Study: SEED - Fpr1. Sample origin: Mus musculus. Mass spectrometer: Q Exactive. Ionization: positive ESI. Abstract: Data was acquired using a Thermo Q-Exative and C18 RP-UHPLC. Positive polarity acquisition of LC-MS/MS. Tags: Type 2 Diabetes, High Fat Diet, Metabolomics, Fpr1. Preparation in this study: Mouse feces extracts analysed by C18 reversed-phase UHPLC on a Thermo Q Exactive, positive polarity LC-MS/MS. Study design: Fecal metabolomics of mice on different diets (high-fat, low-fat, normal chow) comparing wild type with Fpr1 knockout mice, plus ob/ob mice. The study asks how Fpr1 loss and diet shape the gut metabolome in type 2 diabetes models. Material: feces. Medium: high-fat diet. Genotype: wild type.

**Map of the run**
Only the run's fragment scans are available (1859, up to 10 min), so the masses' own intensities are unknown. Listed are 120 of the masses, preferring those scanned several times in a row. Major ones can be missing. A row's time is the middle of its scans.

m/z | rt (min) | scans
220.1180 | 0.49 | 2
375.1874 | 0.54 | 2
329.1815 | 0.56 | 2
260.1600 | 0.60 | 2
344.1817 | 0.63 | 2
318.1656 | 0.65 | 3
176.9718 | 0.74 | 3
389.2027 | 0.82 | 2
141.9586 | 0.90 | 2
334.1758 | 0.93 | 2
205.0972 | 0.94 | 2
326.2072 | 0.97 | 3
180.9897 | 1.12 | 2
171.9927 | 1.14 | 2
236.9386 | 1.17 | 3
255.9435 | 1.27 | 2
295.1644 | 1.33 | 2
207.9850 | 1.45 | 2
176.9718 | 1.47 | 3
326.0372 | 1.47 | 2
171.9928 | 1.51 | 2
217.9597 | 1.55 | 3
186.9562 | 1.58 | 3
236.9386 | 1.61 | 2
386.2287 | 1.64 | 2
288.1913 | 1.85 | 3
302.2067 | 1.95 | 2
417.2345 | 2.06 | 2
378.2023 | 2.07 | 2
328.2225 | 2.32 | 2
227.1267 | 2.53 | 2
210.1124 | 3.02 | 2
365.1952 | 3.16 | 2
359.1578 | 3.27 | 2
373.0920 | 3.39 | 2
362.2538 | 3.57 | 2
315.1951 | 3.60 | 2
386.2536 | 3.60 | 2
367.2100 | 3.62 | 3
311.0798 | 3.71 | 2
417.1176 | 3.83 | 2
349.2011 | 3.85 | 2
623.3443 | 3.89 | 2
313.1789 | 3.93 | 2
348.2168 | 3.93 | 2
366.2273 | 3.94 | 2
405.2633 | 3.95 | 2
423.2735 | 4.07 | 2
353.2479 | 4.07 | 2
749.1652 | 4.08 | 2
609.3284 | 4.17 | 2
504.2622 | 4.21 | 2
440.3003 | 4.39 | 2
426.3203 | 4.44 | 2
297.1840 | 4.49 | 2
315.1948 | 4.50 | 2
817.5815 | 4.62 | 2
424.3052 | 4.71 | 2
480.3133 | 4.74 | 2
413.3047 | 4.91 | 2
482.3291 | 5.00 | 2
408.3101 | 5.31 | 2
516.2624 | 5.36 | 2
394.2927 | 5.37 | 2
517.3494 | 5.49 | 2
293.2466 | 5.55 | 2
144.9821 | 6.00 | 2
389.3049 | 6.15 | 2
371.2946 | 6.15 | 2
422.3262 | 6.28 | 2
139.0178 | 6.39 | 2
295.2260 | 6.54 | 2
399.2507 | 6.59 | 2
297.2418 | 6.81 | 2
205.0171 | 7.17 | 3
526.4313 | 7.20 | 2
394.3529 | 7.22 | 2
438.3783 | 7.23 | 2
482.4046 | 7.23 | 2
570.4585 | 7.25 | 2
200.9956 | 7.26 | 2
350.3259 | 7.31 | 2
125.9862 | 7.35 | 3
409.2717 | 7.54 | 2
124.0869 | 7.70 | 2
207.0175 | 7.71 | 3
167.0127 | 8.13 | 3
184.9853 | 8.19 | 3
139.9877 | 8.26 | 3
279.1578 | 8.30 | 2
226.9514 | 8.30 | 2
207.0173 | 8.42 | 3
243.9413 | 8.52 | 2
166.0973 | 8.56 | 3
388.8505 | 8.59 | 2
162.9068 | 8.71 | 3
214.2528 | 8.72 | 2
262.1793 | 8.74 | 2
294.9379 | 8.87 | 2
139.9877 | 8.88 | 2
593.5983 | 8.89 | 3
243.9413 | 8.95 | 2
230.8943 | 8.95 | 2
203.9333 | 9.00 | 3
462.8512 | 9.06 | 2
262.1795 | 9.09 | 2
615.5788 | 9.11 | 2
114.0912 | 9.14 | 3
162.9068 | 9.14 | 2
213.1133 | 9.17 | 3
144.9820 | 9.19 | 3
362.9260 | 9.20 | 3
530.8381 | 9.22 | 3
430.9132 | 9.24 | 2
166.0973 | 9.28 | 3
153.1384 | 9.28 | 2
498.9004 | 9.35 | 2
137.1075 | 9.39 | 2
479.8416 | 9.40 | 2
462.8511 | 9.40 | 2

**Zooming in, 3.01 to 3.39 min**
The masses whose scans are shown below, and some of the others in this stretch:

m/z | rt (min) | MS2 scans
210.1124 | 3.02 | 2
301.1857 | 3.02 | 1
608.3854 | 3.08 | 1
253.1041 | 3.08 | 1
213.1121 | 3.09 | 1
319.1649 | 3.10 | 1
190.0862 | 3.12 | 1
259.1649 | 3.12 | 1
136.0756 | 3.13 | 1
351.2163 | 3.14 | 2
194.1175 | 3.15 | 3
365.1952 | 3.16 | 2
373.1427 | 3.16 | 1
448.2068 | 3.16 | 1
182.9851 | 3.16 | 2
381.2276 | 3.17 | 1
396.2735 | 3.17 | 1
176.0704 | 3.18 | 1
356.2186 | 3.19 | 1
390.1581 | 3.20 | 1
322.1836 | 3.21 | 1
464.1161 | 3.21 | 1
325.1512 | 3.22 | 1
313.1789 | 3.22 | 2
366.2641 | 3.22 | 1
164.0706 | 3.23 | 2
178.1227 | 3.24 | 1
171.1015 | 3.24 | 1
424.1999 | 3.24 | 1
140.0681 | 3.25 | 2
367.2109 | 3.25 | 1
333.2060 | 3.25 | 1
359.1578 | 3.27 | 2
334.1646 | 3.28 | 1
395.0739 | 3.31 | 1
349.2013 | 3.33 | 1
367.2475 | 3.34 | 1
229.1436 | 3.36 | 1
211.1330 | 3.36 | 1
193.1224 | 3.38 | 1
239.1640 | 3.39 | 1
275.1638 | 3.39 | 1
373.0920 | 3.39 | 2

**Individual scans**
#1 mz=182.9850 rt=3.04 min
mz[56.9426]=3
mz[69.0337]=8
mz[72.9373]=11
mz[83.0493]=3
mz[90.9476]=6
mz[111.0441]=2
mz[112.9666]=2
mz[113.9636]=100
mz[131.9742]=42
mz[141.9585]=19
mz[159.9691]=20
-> Reads as inorganic or metal-containing ion. (p = 0.80)

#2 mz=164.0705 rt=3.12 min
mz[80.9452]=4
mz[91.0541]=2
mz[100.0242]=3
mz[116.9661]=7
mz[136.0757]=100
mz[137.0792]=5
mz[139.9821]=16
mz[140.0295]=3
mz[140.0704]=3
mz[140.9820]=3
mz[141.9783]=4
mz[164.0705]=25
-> Composition C9H10NO2+; not identified further. Another ion of the same compound would help confirm this. (p = 0.97)

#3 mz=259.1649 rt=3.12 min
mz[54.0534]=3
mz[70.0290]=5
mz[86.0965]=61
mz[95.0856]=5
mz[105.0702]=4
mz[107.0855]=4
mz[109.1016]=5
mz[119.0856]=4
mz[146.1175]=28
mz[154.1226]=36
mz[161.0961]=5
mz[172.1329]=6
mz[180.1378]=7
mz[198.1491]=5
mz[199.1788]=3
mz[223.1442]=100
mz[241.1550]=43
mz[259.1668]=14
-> Composition C12H23N2O4+; not identified further. (p = 0.99)

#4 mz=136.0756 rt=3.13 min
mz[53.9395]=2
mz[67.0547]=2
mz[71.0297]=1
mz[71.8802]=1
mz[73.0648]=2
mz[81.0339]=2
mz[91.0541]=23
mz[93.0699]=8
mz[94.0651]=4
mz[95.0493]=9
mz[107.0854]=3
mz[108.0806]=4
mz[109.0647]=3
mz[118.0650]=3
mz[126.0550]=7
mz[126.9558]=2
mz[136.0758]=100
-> Composition C8H10NO+; not identified further. (p = 1.00)

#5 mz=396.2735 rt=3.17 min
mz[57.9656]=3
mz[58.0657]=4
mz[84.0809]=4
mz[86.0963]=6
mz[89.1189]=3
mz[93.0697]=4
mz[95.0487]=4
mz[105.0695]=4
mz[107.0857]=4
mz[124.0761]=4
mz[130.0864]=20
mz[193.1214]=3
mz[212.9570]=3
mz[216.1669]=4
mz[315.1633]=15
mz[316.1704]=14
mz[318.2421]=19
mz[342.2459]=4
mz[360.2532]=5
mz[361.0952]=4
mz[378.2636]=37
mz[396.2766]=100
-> Ion formula probably C22H38NO5+. (p = 0.87).
Candidates for C22H37NO5 [M+H]+, with the chance of each:
- Prostaglandin H2-ethanolamine, CCCCCC(O)C=CC1C2CC(OO2)C1CC=CCCCC(=O)NCCO (10%)
- not listed (90%)

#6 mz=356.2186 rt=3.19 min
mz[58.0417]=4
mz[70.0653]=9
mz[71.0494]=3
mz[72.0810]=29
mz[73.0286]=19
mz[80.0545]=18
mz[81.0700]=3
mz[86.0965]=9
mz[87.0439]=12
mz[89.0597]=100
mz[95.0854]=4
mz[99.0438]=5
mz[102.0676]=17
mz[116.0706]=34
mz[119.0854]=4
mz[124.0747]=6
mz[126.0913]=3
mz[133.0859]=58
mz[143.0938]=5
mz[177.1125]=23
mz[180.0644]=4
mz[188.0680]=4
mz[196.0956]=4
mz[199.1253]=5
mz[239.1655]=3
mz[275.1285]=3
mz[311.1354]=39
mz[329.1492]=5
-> Ion C17H30N3O5+, likely [M+H]+ of C17H29N3O5; structure open. (p = 0.87) Class: Carboxylic acids and derivatives. This scan alone may not settle the call.

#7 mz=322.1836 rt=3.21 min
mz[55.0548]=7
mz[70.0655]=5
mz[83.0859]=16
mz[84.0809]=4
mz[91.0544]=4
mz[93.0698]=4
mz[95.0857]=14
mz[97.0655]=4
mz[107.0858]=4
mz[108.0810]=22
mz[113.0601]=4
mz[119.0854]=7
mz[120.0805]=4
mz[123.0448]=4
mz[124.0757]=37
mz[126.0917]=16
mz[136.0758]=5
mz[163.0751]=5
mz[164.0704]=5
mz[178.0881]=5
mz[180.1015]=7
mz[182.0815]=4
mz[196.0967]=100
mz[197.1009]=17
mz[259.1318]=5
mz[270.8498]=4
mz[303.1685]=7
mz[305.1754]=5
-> Low-mass fragments fit 126.0917 C7H12NO+, 124.0757 C7H10NO+, 108.0810 C7H10N+, 95.0857 C7H11+, 83.0859 C6H11+. No confident formula. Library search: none.

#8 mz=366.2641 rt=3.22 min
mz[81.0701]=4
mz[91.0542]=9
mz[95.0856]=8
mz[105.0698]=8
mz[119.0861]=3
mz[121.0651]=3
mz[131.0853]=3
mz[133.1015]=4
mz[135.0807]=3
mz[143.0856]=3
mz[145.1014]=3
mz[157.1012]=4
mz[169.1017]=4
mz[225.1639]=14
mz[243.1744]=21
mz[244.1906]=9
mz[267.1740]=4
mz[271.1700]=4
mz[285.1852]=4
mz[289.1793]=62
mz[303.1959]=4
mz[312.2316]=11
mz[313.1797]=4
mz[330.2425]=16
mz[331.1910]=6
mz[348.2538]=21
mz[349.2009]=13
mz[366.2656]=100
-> Ion C21H36NO4+, likely [M+H]+ of C21H35NO4; structure open. (p = 0.80)

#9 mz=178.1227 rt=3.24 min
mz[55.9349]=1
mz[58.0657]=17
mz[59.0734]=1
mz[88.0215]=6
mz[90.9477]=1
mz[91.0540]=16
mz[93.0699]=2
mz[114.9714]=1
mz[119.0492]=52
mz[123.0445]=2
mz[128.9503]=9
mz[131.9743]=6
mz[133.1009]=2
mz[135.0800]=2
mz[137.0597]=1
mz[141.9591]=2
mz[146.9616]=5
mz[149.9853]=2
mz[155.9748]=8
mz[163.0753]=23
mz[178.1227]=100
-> Ion C11H16NO+, likely [M+H]+ of C11H15NO; structure open. (p = 0.96)

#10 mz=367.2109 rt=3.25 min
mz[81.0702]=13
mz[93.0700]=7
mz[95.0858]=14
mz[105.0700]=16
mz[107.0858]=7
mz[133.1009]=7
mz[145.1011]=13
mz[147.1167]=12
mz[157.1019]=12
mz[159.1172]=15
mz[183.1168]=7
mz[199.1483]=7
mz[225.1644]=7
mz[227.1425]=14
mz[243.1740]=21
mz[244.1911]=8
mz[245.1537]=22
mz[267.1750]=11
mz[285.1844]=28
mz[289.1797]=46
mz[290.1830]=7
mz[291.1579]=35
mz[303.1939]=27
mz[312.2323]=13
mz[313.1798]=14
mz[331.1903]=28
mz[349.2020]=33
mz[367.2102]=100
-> Composition C20H31O6+; not identified further. (p = 0.99)

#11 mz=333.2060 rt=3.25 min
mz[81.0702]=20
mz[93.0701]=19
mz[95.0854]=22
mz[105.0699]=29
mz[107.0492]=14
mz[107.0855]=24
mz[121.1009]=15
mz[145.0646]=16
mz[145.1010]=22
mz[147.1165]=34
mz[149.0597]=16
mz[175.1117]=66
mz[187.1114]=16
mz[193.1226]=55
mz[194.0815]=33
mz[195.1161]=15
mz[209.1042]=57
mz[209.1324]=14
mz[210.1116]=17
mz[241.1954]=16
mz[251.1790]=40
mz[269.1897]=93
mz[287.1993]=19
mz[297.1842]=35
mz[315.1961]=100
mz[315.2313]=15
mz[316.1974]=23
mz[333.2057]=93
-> Composition C20H29O4+; not identified further. (p = 1.00)

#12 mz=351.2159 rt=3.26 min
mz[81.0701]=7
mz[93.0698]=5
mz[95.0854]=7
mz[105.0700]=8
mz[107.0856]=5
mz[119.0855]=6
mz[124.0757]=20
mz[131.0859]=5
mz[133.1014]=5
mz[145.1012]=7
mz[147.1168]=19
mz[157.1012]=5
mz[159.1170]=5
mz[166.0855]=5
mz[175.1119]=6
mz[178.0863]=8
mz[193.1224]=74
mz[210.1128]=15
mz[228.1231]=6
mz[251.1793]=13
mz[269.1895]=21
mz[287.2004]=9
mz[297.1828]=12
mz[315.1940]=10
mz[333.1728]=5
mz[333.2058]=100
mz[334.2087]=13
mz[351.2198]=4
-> Composition C20H31O5+; not identified further. (p = 1.00)

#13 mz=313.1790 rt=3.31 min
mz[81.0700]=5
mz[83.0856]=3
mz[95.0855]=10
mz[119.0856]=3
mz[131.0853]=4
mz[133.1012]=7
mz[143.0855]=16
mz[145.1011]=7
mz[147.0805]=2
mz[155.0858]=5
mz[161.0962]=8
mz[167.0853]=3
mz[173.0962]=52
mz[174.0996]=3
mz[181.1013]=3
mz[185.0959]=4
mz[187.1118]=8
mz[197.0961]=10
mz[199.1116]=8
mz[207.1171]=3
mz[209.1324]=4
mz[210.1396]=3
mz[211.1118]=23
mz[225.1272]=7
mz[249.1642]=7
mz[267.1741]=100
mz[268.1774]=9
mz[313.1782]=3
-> Composition C20H25O3+; not identified further. (p = 1.00)

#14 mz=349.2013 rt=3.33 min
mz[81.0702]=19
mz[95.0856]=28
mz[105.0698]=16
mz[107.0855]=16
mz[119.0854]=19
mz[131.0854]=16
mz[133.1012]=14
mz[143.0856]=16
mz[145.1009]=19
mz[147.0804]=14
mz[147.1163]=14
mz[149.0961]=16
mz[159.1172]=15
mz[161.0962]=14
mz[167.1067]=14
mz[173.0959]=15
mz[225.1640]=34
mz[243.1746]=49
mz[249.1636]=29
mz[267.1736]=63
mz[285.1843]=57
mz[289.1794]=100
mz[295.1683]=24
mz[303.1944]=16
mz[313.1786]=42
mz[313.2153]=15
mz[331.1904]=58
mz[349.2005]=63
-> Neutral losses: H2O to 331.1904, C2H4O2 to 289.1794, CH2O2 + H2O to 285.1843. Ion C20H29O5+, likely [M+H]+ of C20H28O5; structure open. (p = 0.84)

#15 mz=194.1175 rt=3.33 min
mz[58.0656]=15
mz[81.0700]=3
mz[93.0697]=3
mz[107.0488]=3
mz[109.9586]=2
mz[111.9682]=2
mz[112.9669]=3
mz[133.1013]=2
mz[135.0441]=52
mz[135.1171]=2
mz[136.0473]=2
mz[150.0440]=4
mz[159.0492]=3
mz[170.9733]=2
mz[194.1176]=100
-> Neutral losses: C3H9N to 135.0441. [M]+ of C11H16NO2; best candidate, uncertain: (4-carboxyphenyl)methyl-trimethylazanium, C[N+](C)(C)Cc1ccc(C(=O)O)cc1. (p = 0.55).
Candidates for C11H16NO2 [M]+, with the chance of each:
- (4-carboxyphenyl)methyl-trimethylazanium, C[N+](C)(C)Cc1ccc(C(=O)O)cc1 (55%)
- (3-carboxyphenyl)methyl-trimethylazanium, C[N+](C)(C)Cc1cccc(C(=O)O)c1 (6%)
- not listed (39%)

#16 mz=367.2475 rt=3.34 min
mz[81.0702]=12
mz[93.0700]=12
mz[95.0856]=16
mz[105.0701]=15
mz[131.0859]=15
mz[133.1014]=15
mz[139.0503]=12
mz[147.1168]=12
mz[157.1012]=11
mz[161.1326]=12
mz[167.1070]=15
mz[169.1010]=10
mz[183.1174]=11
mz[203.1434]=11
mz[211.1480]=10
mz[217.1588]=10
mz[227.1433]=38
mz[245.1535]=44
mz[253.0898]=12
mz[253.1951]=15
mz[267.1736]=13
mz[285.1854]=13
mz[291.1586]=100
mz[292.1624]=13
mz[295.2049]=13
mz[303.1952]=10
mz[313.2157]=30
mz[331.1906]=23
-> Neutral losses: 3 H2O to 313.2157. Ion C21H35O5+, likely [M+H]+ of C21H34O5; structure open.

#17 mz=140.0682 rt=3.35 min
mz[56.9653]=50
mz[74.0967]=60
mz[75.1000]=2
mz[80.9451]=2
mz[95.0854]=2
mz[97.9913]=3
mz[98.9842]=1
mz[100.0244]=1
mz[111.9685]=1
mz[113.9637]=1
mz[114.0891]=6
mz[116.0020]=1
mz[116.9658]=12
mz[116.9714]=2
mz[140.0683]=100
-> Ion formula probably C5H11NNaO2+. The call may need more than this one scan. Much of the strong signal is not assigned to this ion.

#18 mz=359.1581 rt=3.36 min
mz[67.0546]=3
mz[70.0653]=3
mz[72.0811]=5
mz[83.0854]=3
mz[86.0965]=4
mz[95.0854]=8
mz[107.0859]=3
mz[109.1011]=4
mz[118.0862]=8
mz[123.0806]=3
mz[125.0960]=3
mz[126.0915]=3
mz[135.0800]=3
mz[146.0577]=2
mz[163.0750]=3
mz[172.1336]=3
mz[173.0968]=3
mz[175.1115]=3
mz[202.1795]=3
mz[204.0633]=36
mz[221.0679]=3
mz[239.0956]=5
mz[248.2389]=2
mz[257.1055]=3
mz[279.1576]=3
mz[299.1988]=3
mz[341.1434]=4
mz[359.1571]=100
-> Ion formula probably C17H24N2NaO5+. This scan alone may not settle the call. (p = 0.76)

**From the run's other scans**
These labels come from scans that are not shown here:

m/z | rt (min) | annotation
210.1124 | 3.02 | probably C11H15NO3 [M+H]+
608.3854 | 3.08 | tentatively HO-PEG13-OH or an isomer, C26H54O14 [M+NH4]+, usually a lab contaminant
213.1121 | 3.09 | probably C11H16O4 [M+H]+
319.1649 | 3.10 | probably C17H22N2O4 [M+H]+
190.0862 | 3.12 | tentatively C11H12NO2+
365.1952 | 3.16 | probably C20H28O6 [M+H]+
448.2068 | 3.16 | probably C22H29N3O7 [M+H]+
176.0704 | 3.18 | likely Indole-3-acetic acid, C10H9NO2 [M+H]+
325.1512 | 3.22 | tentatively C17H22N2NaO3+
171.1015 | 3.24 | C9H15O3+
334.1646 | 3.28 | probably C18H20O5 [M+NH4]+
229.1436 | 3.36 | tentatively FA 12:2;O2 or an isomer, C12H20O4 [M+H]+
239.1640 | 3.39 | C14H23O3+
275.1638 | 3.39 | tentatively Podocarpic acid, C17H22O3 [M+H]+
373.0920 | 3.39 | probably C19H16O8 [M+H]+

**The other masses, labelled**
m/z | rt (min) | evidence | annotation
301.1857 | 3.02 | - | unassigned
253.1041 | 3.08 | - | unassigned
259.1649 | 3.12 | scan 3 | C12H23N2O4+
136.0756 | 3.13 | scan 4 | C8H10NO+
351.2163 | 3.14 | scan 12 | C20H31O5+
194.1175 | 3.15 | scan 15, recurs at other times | tentatively (4-carboxyphenyl)methyl-trimethylazanium, C11H16NO2 [M]+, usually a lab contaminant (perhaps background, or a peak's tail)
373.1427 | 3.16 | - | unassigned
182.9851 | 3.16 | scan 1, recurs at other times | probably an inorganic or metal-containing ion (perhaps background, or a peak's tail)
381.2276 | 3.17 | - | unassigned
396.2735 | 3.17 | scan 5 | tentatively C22H38NO5+
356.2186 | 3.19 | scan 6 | probably C17H29N3O5 [M+H]+
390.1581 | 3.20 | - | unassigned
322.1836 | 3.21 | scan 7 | unassigned
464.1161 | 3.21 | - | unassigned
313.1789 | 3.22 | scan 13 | C20H25O3+
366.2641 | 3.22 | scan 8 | probably C21H35NO4 [M+H]+
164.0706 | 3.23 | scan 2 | probably C9H10NO2+
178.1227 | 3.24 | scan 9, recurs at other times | probably C11H15NO [M+H]+ (perhaps background, or a peak's tail)
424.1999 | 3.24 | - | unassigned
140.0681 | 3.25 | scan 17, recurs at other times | tentatively C5H11NNaO2+ (the spectrum may be mixed) (perhaps background, or a peak's tail)
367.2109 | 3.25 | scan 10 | C20H31O6+
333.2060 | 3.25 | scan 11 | C20H29O4+
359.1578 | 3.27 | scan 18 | tentatively C17H24N2NaO5+
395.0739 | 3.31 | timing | probably [M+Na]+ of the molecule that gives 373.0920 (C19H16O8)
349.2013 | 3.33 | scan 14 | probably C20H28O5 [M+H]+
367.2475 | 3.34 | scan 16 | probably C21H34O5 [M+H]+
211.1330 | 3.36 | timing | probably [M+H-H2O]+ of the molecule that gives 229.1436 (tentatively FA 12:2;O2 or an isomer)
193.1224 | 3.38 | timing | probably [M+H-2H2O]+ of the molecule that gives 229.1436 (tentatively FA 12:2;O2 or an isomer)

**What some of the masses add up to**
- At 3.36 min, 3 masses probably come from one molecule, tentatively FA 12:2;O2 or an isomer (C12H20O4): 229.1436 [M+H]+, 211.1330 [M+H-H2O]+ and 193.1224 [M+H-2H2O]+.
- At 3.39 min, 2 masses probably come from one molecule, C19H16O8: 373.0920 [M+H]+ and 395.0739 [M+Na]+.